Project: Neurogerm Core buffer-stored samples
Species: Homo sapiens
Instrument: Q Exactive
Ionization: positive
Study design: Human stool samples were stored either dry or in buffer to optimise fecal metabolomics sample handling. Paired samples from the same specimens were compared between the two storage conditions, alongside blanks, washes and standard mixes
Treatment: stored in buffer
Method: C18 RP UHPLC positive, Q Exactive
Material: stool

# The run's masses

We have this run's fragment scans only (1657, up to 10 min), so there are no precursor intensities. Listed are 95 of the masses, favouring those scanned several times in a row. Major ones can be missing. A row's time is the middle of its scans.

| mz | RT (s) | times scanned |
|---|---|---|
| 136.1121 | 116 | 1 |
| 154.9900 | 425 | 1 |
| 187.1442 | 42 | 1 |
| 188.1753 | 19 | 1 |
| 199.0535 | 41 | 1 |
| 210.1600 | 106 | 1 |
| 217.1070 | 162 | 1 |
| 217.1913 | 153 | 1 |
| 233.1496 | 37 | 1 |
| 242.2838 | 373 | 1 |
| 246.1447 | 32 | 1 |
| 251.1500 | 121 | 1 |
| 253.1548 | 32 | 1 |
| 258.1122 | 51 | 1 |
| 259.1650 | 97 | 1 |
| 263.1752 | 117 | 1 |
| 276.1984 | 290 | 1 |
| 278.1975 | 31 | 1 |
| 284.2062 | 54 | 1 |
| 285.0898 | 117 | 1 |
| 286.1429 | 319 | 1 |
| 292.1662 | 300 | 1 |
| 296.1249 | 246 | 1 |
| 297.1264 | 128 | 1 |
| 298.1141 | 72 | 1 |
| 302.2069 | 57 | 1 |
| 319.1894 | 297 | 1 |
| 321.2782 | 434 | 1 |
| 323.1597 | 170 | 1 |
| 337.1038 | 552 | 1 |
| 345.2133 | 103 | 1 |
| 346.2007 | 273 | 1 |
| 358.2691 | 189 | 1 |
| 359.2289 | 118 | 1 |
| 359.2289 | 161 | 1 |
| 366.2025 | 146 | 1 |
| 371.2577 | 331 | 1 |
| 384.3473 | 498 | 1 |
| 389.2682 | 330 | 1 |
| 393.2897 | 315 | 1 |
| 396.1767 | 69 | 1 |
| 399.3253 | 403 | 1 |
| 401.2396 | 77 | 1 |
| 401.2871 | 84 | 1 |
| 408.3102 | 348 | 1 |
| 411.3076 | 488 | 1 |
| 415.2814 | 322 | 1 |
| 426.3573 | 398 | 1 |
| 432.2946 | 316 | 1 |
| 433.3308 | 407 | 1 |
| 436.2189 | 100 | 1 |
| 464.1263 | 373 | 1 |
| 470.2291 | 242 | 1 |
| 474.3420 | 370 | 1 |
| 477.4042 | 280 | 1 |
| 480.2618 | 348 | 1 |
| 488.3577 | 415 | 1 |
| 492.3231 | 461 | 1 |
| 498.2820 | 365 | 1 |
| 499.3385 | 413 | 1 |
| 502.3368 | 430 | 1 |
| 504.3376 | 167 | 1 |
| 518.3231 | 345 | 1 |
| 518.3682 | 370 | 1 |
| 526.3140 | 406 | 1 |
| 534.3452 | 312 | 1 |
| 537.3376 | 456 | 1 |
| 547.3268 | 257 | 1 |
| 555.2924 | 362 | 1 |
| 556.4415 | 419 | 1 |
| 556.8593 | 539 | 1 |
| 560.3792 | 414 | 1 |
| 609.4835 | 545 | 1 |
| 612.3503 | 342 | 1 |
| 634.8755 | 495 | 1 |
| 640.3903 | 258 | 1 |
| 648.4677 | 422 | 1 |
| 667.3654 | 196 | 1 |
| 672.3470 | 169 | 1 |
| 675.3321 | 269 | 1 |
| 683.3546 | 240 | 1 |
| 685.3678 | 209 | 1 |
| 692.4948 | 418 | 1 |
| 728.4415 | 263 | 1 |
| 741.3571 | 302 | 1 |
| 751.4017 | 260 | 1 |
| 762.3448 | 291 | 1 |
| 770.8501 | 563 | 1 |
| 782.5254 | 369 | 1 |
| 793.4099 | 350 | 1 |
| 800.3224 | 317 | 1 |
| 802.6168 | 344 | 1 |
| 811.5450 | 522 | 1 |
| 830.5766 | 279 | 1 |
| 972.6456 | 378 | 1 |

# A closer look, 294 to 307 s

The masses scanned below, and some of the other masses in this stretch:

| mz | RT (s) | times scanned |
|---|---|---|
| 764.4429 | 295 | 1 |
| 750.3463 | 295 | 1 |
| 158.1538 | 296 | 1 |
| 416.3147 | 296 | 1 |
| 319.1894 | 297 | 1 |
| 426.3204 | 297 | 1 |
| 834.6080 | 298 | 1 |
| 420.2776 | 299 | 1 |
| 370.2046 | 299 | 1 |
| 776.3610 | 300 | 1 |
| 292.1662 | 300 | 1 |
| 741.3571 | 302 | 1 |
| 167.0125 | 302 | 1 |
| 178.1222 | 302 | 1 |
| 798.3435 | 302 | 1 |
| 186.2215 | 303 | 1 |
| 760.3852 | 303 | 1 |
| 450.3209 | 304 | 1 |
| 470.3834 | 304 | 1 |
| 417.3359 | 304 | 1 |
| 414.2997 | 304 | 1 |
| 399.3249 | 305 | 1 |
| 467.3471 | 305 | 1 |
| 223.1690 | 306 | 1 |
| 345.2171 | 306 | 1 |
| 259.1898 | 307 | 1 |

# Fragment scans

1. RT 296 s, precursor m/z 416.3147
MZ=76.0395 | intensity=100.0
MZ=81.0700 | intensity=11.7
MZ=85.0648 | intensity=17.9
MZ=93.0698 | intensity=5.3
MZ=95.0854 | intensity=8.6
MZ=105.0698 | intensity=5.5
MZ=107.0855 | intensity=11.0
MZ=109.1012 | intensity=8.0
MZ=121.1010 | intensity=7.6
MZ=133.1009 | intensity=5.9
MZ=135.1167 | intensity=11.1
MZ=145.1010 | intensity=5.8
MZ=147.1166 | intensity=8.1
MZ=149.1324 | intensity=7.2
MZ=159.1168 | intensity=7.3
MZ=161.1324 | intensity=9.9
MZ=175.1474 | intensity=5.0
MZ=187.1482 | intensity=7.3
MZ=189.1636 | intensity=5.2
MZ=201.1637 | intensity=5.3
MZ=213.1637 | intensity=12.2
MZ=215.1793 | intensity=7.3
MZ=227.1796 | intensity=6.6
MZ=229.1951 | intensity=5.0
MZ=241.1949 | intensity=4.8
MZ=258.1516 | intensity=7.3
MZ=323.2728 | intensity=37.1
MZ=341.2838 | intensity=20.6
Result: Ion formula C26H42NO3+; adduct and structure open. Class: Steroids and steroid derivatives.
Peak assignments:
  341.2838: C24H37O+
  323.2728: C24H35+
  241.1949: C18H25+
  229.1951: C17H25+
  227.1796: C17H23+
  215.1793: C16H23+
  213.1637: C16H21+
  201.1637: C15H21+
  189.1636: C14H21+
  187.1482: C14H19+
  175.1474: C13H19+
  161.1324: C12H17+
  159.1168: C12H15+
  149.1324: C11H17+
  147.1166: C11H15+
  145.1010: C11H13+
  135.1167: C10H15+
  133.1009: C10H13+
  121.1010: C9H13+
  109.1012: C8H13+
  107.0855: C8H11+
  105.0698: C8H9+
  95.0854: C7H11+
  93.0698: C7H9+
  85.0648: C5H9O+
  81.0700: C6H9+
  76.0395: C2H6NO2+

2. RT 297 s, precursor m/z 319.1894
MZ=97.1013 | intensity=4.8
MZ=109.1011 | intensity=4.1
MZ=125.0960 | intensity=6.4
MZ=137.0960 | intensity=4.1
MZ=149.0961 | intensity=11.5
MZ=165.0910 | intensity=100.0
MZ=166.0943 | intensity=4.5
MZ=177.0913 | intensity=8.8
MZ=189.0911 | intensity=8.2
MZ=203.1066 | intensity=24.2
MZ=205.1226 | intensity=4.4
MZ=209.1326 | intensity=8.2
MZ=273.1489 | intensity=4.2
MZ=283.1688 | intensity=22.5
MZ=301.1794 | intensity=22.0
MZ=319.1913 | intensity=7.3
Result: Ion formula C19H27O4+; adduct and structure open.
Peak assignments:
  319.1913: C19H27O4+ precursor
  301.1794: C19H25O3+
  283.1688: C19H23O2+
  273.1489: C17H21O3+
  209.1326: C16H17+
  205.1226: C13H17O2+
  203.1066: C13H15O2+
  189.0911: C12H13O2+
  177.0913: C11H13O2+
  165.0910: C10H13O2+
  149.0961: C10H13O+
  137.0960: C9H13O+
  125.0960: C8H13O+
  109.1011: C8H13+
  97.1013: C7H13+

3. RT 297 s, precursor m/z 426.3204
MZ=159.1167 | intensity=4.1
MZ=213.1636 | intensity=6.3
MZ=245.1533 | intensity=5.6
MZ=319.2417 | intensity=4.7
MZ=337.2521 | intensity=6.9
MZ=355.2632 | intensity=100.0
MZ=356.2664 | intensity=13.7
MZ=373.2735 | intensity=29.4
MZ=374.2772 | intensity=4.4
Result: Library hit: cholic acid; C24H40O5; [M+NH4]+; C(=O)(O)CCC(C)C1CCC2C3C(O)CC4CC(O)CCC4(C)C3CC(O)C12C. Compound class: Steroids and steroid derivatives.
Peak assignments:
  373.2735: C24H37O3+
  355.2632: C24H35O2+
  337.2521: C24H33O+
  213.1636: C16H21+
  159.1167: C12H15+

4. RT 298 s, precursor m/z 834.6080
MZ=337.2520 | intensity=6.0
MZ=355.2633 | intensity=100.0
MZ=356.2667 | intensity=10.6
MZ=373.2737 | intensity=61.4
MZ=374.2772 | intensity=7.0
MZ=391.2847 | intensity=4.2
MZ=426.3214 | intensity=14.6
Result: Comes out with scan 3, and the two masses fit one molecule, C24H40O5, as [M+NH4]+ there and [2M+NH4]+ here. So this ion is probably C48H84NO10+.
Peak assignments:
  426.3214: C24H44NO5+
  391.2847: C24H39O4+
  373.2737: C24H37O3+
  355.2633: C24H35O2+
  337.2520: C24H33O+

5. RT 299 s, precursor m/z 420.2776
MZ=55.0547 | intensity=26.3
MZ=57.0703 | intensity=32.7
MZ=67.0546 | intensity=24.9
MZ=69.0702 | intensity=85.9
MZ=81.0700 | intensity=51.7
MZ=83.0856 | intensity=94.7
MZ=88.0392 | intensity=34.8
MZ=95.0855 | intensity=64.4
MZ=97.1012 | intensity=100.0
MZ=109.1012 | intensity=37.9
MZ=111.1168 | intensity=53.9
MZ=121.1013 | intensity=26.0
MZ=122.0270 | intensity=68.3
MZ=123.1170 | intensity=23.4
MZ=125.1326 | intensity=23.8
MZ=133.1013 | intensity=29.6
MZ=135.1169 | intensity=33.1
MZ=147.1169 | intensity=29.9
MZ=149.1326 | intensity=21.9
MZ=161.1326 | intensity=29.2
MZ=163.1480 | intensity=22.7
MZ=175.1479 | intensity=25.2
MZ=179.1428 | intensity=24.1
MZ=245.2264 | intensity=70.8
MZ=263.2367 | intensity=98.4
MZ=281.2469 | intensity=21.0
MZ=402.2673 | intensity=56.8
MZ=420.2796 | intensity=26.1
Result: Ion C21H42NO5S+, likely [M+H]+ of C21H41NO5S; structure open.
Peak assignments:
  420.2796: C21H42NO5S+ precursor
  402.2673: C21H40NO4S+
  281.2469: C18H33O2+
  263.2367: C18H31O+
  245.2264: C18H29+
  179.1428: C12H19O+
  175.1479: C13H19+
  163.1480: C12H19+
  161.1326: C12H17+
  149.1326: C11H17+
  147.1169: C11H15+
  135.1169: C10H15+
  133.1013: C10H13+
  125.1326: C9H17+
  123.1170: C9H15+
  122.0270: C3H8NO2S+
  121.1013: C9H13+
  111.1168: C8H15+
  109.1012: C8H13+
  97.1012: C7H13+
  95.0855: C7H11+
  88.0392: C3H6NO2+
  83.0856: C6H11+
  81.0700: C6H9+
  69.0702: C5H9+
  67.0546: C5H7+
  57.0703: C4H9+
  55.0547: C4H7+

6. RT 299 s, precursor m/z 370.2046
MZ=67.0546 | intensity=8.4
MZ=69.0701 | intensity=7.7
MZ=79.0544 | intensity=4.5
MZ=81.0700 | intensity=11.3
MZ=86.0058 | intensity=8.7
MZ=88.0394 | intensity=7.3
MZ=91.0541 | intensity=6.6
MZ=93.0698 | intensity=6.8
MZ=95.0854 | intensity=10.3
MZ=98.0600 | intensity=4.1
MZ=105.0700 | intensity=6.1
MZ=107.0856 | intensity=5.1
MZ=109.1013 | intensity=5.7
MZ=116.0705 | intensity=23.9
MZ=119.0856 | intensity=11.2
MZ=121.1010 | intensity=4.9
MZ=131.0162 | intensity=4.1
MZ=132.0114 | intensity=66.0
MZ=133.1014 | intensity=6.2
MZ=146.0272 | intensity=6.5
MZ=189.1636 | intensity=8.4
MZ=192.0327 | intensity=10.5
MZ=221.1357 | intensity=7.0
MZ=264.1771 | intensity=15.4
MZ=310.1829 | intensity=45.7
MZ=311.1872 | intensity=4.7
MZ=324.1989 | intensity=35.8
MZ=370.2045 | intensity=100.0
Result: Ion C19H32NO4S+, likely [M+H]+ of C19H31NO4S; structure open. Class: Carboxylic acids and derivatives.
Peak assignments:
  370.2045: C19H32NO4S+ precursor
  324.1989: C18H30NO2S+
  310.1829: C17H28NO2S+
  264.1771: C16H26NS+
  192.0327: C6H10NO4S+
  189.1636: C14H21+
  146.0272: C5H8NO2S+
  133.1014: C10H13+
  132.0114: C4H6NO2S+
  131.0162: C5H7O2S+
  121.1010: C9H13+
  119.0856: C9H11+
  116.0705: C5H10NO2+
  109.1013: C8H13+
  107.0856: C8H11+
  105.0700: C8H9+
  98.0600: C5H8NO+
  95.0854: C7H11+
  93.0698: C7H9+
  91.0541: C7H7+
  88.0394: C3H6NO2+
  86.0058: C3H4NS+
  81.0700: C6H9+
  79.0544: C6H7+
  69.0701: C5H9+
  67.0546: C5H7+

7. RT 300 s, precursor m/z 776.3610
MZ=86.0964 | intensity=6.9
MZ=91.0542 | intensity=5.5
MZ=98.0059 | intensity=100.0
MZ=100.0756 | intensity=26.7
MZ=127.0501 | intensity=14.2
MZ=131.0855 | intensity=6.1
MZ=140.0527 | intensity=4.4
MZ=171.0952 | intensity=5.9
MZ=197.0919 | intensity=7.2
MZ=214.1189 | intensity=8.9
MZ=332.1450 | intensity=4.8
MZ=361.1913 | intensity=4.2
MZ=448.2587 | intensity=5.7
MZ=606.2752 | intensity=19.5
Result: Neutral formula C40H53N7O5S2 ([M+H]+); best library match Cobicistat, SMILES CC(C)c1nc(CN(C)C(=O)NC(CCN2CCOCC2)C(=O)NC(CCC(Cc2ccccc2)NC(=O)OCc2cncs2)Cc2ccccc2)cs1.
Peak assignments:
  214.1189: C9H16N3O3+
  197.0919: C9H13N2O3+
  171.0952: C8H15N2S+
  140.0527: C7H10NS+
  131.0855: C10H11+
  127.0501: C5H7N2O2+
  100.0756: C5H10NO+ methylene-morpholinium
  98.0059: C4H4NS+
  91.0542: C7H7+ benzyl/tropylium

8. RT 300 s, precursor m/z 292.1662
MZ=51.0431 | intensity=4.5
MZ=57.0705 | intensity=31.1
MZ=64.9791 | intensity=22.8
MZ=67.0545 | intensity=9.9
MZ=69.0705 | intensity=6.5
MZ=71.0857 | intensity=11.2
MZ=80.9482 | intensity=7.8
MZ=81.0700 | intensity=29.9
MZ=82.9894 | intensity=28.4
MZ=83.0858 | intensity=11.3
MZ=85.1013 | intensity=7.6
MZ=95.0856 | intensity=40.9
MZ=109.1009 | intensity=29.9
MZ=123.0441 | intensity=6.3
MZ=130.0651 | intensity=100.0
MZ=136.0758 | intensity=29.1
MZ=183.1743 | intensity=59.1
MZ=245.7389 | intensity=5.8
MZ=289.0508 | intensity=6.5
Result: Small ions: 136.0758 C8H10NO+, 130.0651 C9H8N+, 123.0441 C7H7O2+, 109.1009 C8H13+, 95.0856 C7H11+, 85.1013 C6H13+, 83.0858 C6H11+, 81.0700 C6H9+, 71.0857 C5H11+, 69.0705 C5H9+, 67.0545 C5H7+, 57.0705 C4H9+. Tentative formulas, best first: C13H27NO4P+, score 0.14. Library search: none.

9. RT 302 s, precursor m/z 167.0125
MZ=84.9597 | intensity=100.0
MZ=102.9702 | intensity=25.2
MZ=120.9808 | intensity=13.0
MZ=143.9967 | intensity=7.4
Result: Likely inorganic or metal-containing ion.

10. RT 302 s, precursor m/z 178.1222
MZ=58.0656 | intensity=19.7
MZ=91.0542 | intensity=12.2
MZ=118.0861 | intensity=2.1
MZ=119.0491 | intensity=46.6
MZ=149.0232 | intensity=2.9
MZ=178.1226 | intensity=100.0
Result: Ion formula C11H16NO+; adduct and structure open. Class: Benzene and substituted derivatives.
Peak assignments:
  178.1226: C11H16NO+ precursor
  119.0491: C8H7O+
  91.0542: C7H7+
  58.0656: C3H8N+
Possible structures for C11H16NO [M]+ (probability):
  34% (3-formylphenyl)methyl-trimethylazanium, C[N+](C)(C)Cc1cccc(C=O)c1
  27% (2-formylphenyl)methyl-trimethylazanium, C[N+](C)(C)Cc1ccccc1C=O
  16% trimethyl(phenacyl)azanium, C[N+](C)(C)CC(=O)c1ccccc1
  4% (4-formylphenyl)methyl-trimethylazanium, C[N+](C)(C)Cc1ccc(C=O)cc1
  19% none of these

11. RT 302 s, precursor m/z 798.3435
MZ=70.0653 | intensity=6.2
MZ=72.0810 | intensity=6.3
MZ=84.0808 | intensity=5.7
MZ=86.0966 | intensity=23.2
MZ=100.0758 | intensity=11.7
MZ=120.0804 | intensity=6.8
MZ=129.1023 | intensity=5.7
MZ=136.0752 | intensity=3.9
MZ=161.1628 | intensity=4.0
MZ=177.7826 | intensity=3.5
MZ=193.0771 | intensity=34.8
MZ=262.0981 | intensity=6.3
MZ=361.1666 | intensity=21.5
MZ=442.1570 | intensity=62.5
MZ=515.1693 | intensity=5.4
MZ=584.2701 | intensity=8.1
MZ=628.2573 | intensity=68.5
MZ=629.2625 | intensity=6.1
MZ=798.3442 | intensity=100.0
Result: Appears at about the same time as scan 7, and the two masses fit one molecule, C40H53N7O5S2, as [M+H]+ there and [M+Na]+ here. So this ion is probably C40H53N7NaO5S2+.
Peak assignments:
  798.3442: C40H53N7NaO5S2+ precursor
  193.0771: C8H14N2NaS+
  136.0752: C8H10NO+
  129.1023: C6H13N2O+
  120.0804: C8H10N+
  100.0758: C5H10NO+
  86.0966: C5H12N+
  84.0808: C5H10N+
  72.0810: C4H10N+
  70.0653: C4H8N+
Possible structures for C40H53N7O5S2 [M+Na]+ (probability):
  25% Cobicistat, CC(C)c1nc(CN(C)C(=O)NC(CCN2CCOCC2)C(=O)NC(CCC(Cc2ccccc2)NC(=O)OCc2cncs2)Cc2ccccc2)cs1
  75% none of these

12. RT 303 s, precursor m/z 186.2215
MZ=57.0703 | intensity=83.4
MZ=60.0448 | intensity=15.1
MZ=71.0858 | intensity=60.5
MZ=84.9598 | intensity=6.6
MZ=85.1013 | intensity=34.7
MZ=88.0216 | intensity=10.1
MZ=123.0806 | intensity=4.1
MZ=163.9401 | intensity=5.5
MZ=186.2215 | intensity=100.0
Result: Ion formula C12H28N+; adduct and structure open. Class: Organonitrogen compounds.
Peak assignments:
  186.2215: C12H28N+ precursor
  85.1013: C6H13+
  71.0858: C5H11+
  57.0703: C4H9+

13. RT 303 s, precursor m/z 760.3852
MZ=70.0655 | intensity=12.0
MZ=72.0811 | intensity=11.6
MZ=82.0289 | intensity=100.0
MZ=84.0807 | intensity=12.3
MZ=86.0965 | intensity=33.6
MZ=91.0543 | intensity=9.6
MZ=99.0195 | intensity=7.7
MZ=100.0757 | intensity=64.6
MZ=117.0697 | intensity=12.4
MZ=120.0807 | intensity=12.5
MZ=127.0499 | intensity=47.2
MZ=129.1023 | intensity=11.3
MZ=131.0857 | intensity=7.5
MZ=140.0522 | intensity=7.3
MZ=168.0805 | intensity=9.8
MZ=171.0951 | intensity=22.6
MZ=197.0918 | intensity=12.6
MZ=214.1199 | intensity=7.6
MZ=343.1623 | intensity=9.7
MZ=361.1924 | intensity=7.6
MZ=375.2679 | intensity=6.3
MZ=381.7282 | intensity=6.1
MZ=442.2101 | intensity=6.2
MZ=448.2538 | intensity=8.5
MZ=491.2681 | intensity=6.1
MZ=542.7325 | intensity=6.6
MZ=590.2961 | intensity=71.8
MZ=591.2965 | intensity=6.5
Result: Ion C40H54N7O6S+, likely [M+H]+ of C40H53N7O6S; structure open. Class: Carboxylic acids and derivatives.
Peak assignments:
  361.1924: C23H25N2O2+
  343.1623: C14H23N4O6+
  197.0918: C9H13N2O3+
  171.0951: C8H15N2S+
  140.0522: C7H10NS+
  131.0857: C10H11+
  129.1023: C6H13N2O+
  127.0499: C5H7N2O2+
  120.0807: C8H10N+
  117.0697: C9H9+
  100.0757: C5H10NO+
  99.0195: C3H3N2O2+
  91.0543: C7H7+
  86.0965: C5H12N+
  84.0807: C5H10N+
  82.0289: C4H4NO+
  72.0811: C4H10N+
  70.0655: C4H8N+
Possible structures for C40H53N7O6S [M+H]+ (probability):
  14% CC(C)c1nc(CN(C)C(=O)NC(CCN2CCOCC2)C(=O)NC(CCC(Cc2ccccc2)NC(=O)OCc2cnco2)Cc2ccccc2)cs1 (in silico)
  86% none of these

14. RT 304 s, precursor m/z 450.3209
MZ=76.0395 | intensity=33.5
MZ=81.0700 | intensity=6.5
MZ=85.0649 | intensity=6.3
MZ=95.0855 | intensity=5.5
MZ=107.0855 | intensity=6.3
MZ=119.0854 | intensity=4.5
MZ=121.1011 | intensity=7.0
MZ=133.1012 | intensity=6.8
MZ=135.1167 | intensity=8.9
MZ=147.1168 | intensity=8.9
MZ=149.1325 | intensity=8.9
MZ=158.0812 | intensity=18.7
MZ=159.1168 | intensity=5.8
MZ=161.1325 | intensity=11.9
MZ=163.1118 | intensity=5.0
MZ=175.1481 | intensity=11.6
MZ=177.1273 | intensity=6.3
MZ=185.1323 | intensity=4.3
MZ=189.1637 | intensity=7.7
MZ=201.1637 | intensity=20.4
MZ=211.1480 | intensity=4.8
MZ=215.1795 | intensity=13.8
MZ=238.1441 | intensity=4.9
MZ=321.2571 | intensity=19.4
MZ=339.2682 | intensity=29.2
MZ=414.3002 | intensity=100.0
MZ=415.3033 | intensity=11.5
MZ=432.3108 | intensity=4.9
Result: Neutral formula C26H43NO5 ([M+H]+); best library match Glycoursodeoxycholic acid, SMILES CC(CCC(=O)NCC(=O)O)C1CCC2C3C(O)CC4CC(O)CCC4(C)C3CCC12C. The isomer glycodeoxycholic acid (CC(CCC(=O)NCC(=O)O)C1CCC2C3CCC4CC(O)CCC4(C)C3CC(O)C12C) fits about as well.
Peak assignments:
  432.3108: C26H42NO4+
  414.3002: C26H40NO3+
  339.2682: C24H35O+
  321.2571: C24H33+
  238.1441: C13H20NO3+
  215.1795: C16H23+
  211.1480: C16H19+
  201.1637: C15H21+
  189.1637: C14H21+
  185.1323: C14H17+
  177.1273: C12H17O+
  175.1481: C13H19+
  163.1118: C11H15O+
  161.1325: C12H17+
  159.1168: C12H15+
  158.0812: C7H12NO3+
  149.1325: C11H17+
  147.1168: C11H15+
  135.1167: C10H15+
  133.1012: C10H13+
  121.1011: C9H13+
  119.0854: C9H11+
  107.0855: C8H11+
  95.0855: C7H11+
  85.0649: C5H9O+
  81.0700: C6H9+
  76.0395: C2H6NO2+

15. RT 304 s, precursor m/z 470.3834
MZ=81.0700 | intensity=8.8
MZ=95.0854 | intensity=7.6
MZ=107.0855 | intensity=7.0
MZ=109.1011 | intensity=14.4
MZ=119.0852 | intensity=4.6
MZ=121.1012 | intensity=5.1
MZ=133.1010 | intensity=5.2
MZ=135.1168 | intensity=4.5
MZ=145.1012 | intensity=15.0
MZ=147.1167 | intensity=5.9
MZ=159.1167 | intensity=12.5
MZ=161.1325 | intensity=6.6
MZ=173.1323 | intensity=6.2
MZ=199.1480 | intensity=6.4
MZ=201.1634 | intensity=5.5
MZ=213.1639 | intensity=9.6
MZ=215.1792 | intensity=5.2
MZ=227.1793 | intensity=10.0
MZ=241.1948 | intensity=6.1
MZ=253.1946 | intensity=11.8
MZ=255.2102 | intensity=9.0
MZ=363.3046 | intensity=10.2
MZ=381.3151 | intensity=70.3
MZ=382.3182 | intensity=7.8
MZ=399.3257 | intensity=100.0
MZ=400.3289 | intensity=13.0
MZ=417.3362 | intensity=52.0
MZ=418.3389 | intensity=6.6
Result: Ion C27H52NO5+, likely [M+NH4]+ of C27H48O5; structure open. Class: Steroids and steroid derivatives.
Peak assignments:
  417.3362: C27H45O3+
  399.3257: C27H43O2+
  381.3151: C27H41O+
  255.2102: C19H27+
  253.1946: C19H25+
  241.1948: C18H25+
  227.1793: C17H23+
  215.1792: C16H23+
  213.1639: C16H21+
  201.1634: C15H21+
  199.1480: C15H19+
  173.1323: C13H17+
  161.1325: C12H17+
  159.1167: C12H15+
  147.1167: C11H15+
  145.1012: C11H13+
  135.1168: C10H15+
  133.1010: C10H13+
  121.1012: C9H13+
  119.0852: C9H11+
  109.1011: C8H13+
  107.0855: C8H11+
  95.0854: C7H11+
  81.0700: C6H9+
Possible structures for C27H48O5 [M+NH4]+ (probability):
  14% 5beta-Bufol, CC(CCCC(C)(O)CO)C1CCC2C3C(O)CC4CC(O)CCC4(C)C3CC(O)C12C
  8% 5b-Cholestane-3a,7a,12a,24,25-pentol, CC(CCC(O)C(C)(C)O)C1CCC2C3C(O)CC4CC(O)CCC4(C)C3CC(O)C12C
  5% 5b-Cholestane-3a,7a,12a,23R,25-pentol, CC(CC(O)CC(C)(C)O)C1CCC2C3C(O)CC4CC(O)CCC4(C)C3CC(O)C12C
  4% 5beta-cholestane-3alpha,7alpha,12alpha,24,26-pentol, CC(CO)C(O)CCC(C)C1CCC2C3C(O)CC4CC(O)CCC4(C)C3CC(O)C12C
  69% none of these

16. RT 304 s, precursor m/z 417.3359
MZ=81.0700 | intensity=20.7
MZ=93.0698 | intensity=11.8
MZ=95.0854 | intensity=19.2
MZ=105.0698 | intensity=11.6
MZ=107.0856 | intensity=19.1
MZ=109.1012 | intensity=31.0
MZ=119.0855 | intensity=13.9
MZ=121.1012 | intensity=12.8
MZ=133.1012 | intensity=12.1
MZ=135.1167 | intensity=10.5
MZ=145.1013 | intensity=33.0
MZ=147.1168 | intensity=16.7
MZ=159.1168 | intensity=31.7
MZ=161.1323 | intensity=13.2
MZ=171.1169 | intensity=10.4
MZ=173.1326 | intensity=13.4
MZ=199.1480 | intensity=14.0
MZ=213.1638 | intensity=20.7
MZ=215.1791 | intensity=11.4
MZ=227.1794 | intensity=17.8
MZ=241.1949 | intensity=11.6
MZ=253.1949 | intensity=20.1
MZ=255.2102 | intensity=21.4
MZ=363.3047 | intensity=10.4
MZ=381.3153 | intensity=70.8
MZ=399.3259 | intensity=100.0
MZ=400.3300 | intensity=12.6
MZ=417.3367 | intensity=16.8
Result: Comes out with scan 15, and together they fit one molecule, C27H48O5, as [M+NH4]+ there and [M+H-2H2O]+ here. So this ion is probably C27H45O3+.
Peak assignments:
  417.3367: C27H45O3+ precursor
  399.3259: C27H43O2+
  381.3153: C27H41O+
  363.3047: C27H39+
  255.2102: C19H27+
  241.1949: C18H25+
  227.1794: C17H23+
  215.1791: C16H23+
  213.1638: C16H21+
  199.1480: C15H19+
  173.1326: C13H17+
  171.1169: C13H15+
  161.1323: C12H17+
  159.1168: C12H15+
  147.1168: C11H15+
  145.1013: C11H13+
  135.1167: C10H15+
  133.1012: C10H13+
  121.1012: C9H13+
  119.0855: C9H11+
  109.1012: C8H13+
  107.0856: C8H11+
  105.0698: C8H9+
  95.0854: C7H11+
  93.0698: C7H9+
  81.0700: C6H9+

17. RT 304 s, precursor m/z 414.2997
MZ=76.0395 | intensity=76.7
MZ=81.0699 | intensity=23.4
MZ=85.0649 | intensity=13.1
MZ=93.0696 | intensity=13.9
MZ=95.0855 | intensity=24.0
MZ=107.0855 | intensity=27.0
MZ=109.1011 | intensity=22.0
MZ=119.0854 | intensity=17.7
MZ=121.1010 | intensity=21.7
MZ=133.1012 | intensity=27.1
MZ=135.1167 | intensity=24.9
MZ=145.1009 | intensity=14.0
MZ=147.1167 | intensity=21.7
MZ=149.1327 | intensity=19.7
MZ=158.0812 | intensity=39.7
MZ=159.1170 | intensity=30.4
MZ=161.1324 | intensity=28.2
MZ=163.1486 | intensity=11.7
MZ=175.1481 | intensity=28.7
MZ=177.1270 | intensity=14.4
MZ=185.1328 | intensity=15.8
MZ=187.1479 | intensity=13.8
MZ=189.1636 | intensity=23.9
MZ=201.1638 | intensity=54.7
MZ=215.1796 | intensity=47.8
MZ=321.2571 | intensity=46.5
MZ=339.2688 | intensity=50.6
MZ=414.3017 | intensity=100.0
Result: Comes out with scan 14, and together they fit one molecule, C26H43NO5, as [M+H]+ there and [M+H-2H2O]+ here. That would make the ion C26H40NO3+.
Peak assignments:
  414.3017: C26H40NO3+ precursor
  339.2688: C24H35O+
  321.2571: C24H33+
  215.1796: C16H23+
  201.1638: C15H21+
  189.1636: C14H21+
  187.1479: C14H19+
  185.1328: C14H17+
  177.1270: C12H17O+
  175.1481: C13H19+
  163.1486: C12H19+
  161.1324: C12H17+
  159.1170: C12H15+
  158.0812: C7H12NO3+
  149.1327: C11H17+
  147.1167: C11H15+
  145.1009: C11H13+
  135.1167: C10H15+
  133.1012: C10H13+
  121.1010: C9H13+
  119.0854: C9H11+
  109.1011: C8H13+
  107.0855: C8H11+
  95.0855: C7H11+
  93.0696: C7H9+
  85.0649: C5H9O+
  81.0699: C6H9+
  76.0395: C2H6NO2+

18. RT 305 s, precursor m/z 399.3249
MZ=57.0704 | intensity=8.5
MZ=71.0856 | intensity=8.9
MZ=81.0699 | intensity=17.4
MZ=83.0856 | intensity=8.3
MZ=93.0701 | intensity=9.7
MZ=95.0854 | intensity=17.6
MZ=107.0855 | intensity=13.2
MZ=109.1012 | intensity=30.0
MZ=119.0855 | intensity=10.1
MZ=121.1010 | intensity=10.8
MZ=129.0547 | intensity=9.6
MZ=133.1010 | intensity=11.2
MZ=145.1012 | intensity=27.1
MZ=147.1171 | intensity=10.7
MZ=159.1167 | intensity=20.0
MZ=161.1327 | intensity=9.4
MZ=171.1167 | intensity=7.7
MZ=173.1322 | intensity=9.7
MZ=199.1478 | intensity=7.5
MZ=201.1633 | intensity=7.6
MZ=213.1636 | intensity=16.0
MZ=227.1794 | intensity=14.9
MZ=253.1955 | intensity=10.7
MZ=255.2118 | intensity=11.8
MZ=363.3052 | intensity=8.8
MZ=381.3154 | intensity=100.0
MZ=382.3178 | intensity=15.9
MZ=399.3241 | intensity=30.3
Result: Ion formula C27H43O2+; adduct and structure open. Class: Steroids and steroid derivatives.
Peak assignments:
  399.3241: C27H43O2+ precursor
  381.3154: C27H41O+
  363.3052: C27H39+
  255.2118: C19H27+
  253.1955: C19H25+
  227.1794: C17H23+
  213.1636: C16H21+
  201.1633: C15H21+
  199.1478: C15H19+
  173.1322: C13H17+
  171.1167: C13H15+
  161.1327: C12H17+
  159.1167: C12H15+
  147.1171: C11H15+
  145.1012: C11H13+
  133.1010: C10H13+
  121.1010: C9H13+
  119.0855: C9H11+
  109.1012: C8H13+
  107.0855: C8H11+
  95.0854: C7H11+
  93.0701: C7H9+
  83.0856: C6H11+
  81.0699: C6H9+
  71.0856: C5H11+
  57.0704: C4H9+

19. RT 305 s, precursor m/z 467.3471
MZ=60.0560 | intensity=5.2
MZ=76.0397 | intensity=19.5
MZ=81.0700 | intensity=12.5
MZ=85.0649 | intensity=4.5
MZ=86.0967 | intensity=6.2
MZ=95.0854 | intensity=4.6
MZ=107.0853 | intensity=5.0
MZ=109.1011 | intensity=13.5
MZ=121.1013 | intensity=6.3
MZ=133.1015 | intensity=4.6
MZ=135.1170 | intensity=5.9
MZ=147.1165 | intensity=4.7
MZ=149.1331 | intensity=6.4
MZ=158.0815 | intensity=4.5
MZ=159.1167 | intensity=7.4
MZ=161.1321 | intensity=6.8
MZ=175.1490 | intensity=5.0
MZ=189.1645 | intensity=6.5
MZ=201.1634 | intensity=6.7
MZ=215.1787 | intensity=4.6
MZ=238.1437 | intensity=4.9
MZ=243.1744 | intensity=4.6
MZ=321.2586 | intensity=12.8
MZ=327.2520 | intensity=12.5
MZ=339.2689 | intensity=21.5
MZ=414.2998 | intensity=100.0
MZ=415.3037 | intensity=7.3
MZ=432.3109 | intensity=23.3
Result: Elutes with scan 14, and together they fit one molecule, C26H43NO5, as [M+H]+ there and [M+NH4]+ here. [M+NH4]+ of C26H43NO5; probably Glycoursodeoxycholic acid, CC(CCC(=O)NCC(=O)O)C1CCC2C3C(O)CC4CC(O)CCC4(C)C3CCC12C or a near isomer. Class: Steroids and steroid derivatives.
Peak assignments:
  432.3109: C26H42NO4+
  414.2998: C26H40NO3+
  339.2689: C24H35O+
  327.2520: C19H35O4+
  321.2586: C24H33+
  243.1744: C17H23O+
  238.1437: C13H20NO3+
  215.1787: C16H23+
  201.1634: C15H21+
  189.1645: C14H21+
  175.1490: C13H19+
  161.1321: C12H17+
  159.1167: C12H15+
  158.0815: C7H12NO3+
  149.1331: C11H17+
  147.1165: C11H15+
  135.1170: C10H15+
  133.1015: C10H13+
  121.1013: C9H13+
  109.1011: C8H13+
  107.0853: C8H11+
  95.0854: C7H11+
  86.0967: C5H12N+
  85.0649: C5H9O+
  81.0700: C6H9+
  76.0397: C2H6NO2+

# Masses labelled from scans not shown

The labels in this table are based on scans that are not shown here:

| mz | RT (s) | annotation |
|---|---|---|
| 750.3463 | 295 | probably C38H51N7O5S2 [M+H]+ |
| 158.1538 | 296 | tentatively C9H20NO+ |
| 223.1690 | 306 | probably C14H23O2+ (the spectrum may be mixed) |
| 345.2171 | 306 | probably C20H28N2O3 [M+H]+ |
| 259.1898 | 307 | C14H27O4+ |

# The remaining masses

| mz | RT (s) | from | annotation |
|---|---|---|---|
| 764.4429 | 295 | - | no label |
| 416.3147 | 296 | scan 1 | C26H42NO3+ |
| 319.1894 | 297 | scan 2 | C19H27O4+ |
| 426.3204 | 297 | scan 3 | putatively cholic acid, C24H40O5 [M+NH4]+ |
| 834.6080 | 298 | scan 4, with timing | probably [2M+NH4]+ of the molecule that gives 426.3204 (putatively cholic acid) |
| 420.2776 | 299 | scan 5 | probably C21H41NO5S [M+H]+ |
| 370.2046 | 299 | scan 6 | probably C19H31NO4S [M+H]+ |
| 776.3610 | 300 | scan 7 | putatively Cobicistat, C40H53N7O5S2 [M+H]+ |
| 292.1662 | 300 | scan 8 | no label |
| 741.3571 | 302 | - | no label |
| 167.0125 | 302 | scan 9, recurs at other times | probably an inorganic or metal-containing ion (perhaps background, or a peak's tail) |
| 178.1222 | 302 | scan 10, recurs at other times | C11H16NO+ (perhaps background, or a peak's tail) |
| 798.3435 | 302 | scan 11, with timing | probably [M+Na]+ of the molecule that gives 776.3610 (putatively Cobicistat) |
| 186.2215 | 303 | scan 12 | C12H28N+ |
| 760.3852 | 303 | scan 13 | probably C40H53N7O6S [M+H]+ |
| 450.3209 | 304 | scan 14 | putatively Glycoursodeoxycholic acid or an isomer, C26H43NO5 [M+H]+ |
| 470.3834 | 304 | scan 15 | probably C27H48O5 [M+NH4]+ |
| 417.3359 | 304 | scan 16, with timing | probably [M+H-2H2O]+ of the molecule that gives 470.3834 (C27H48O5) |
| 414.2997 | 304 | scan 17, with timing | probably [M+H-2H2O]+ of the molecule that gives 450.3209 (putatively Glycoursodeoxycholic acid or an isomer) |
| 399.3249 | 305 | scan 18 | C27H43O2+ |
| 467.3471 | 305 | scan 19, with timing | probably [M+NH4]+ of the molecule that gives 450.3209 (putatively Glycoursodeoxycholic acid or an isomer) |

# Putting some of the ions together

- At 297 s, 2 masses probably come from one molecule, putatively cholic acid (C24H40O5): 426.3204 [M+NH4]+ and 834.6080 [2M+NH4]+.
- At 300 s, 2 masses probably come from one molecule, putatively Cobicistat (C40H53N7O5S2): 776.3610 [M+H]+ and 798.3435 [M+Na]+.
- At 304 s, 3 masses probably come from one molecule, putatively Glycoursodeoxycholic acid or an isomer (C26H43NO5): 450.3209 [M+H]+, 467.3471 [M+NH4]+ and 414.2997 [M+H-2H2O]+.
- At 304 s, 2 masses probably come from one molecule, C27H48O5: 470.3834 [M+NH4]+ and 417.3359 [M+H-2H2O]+.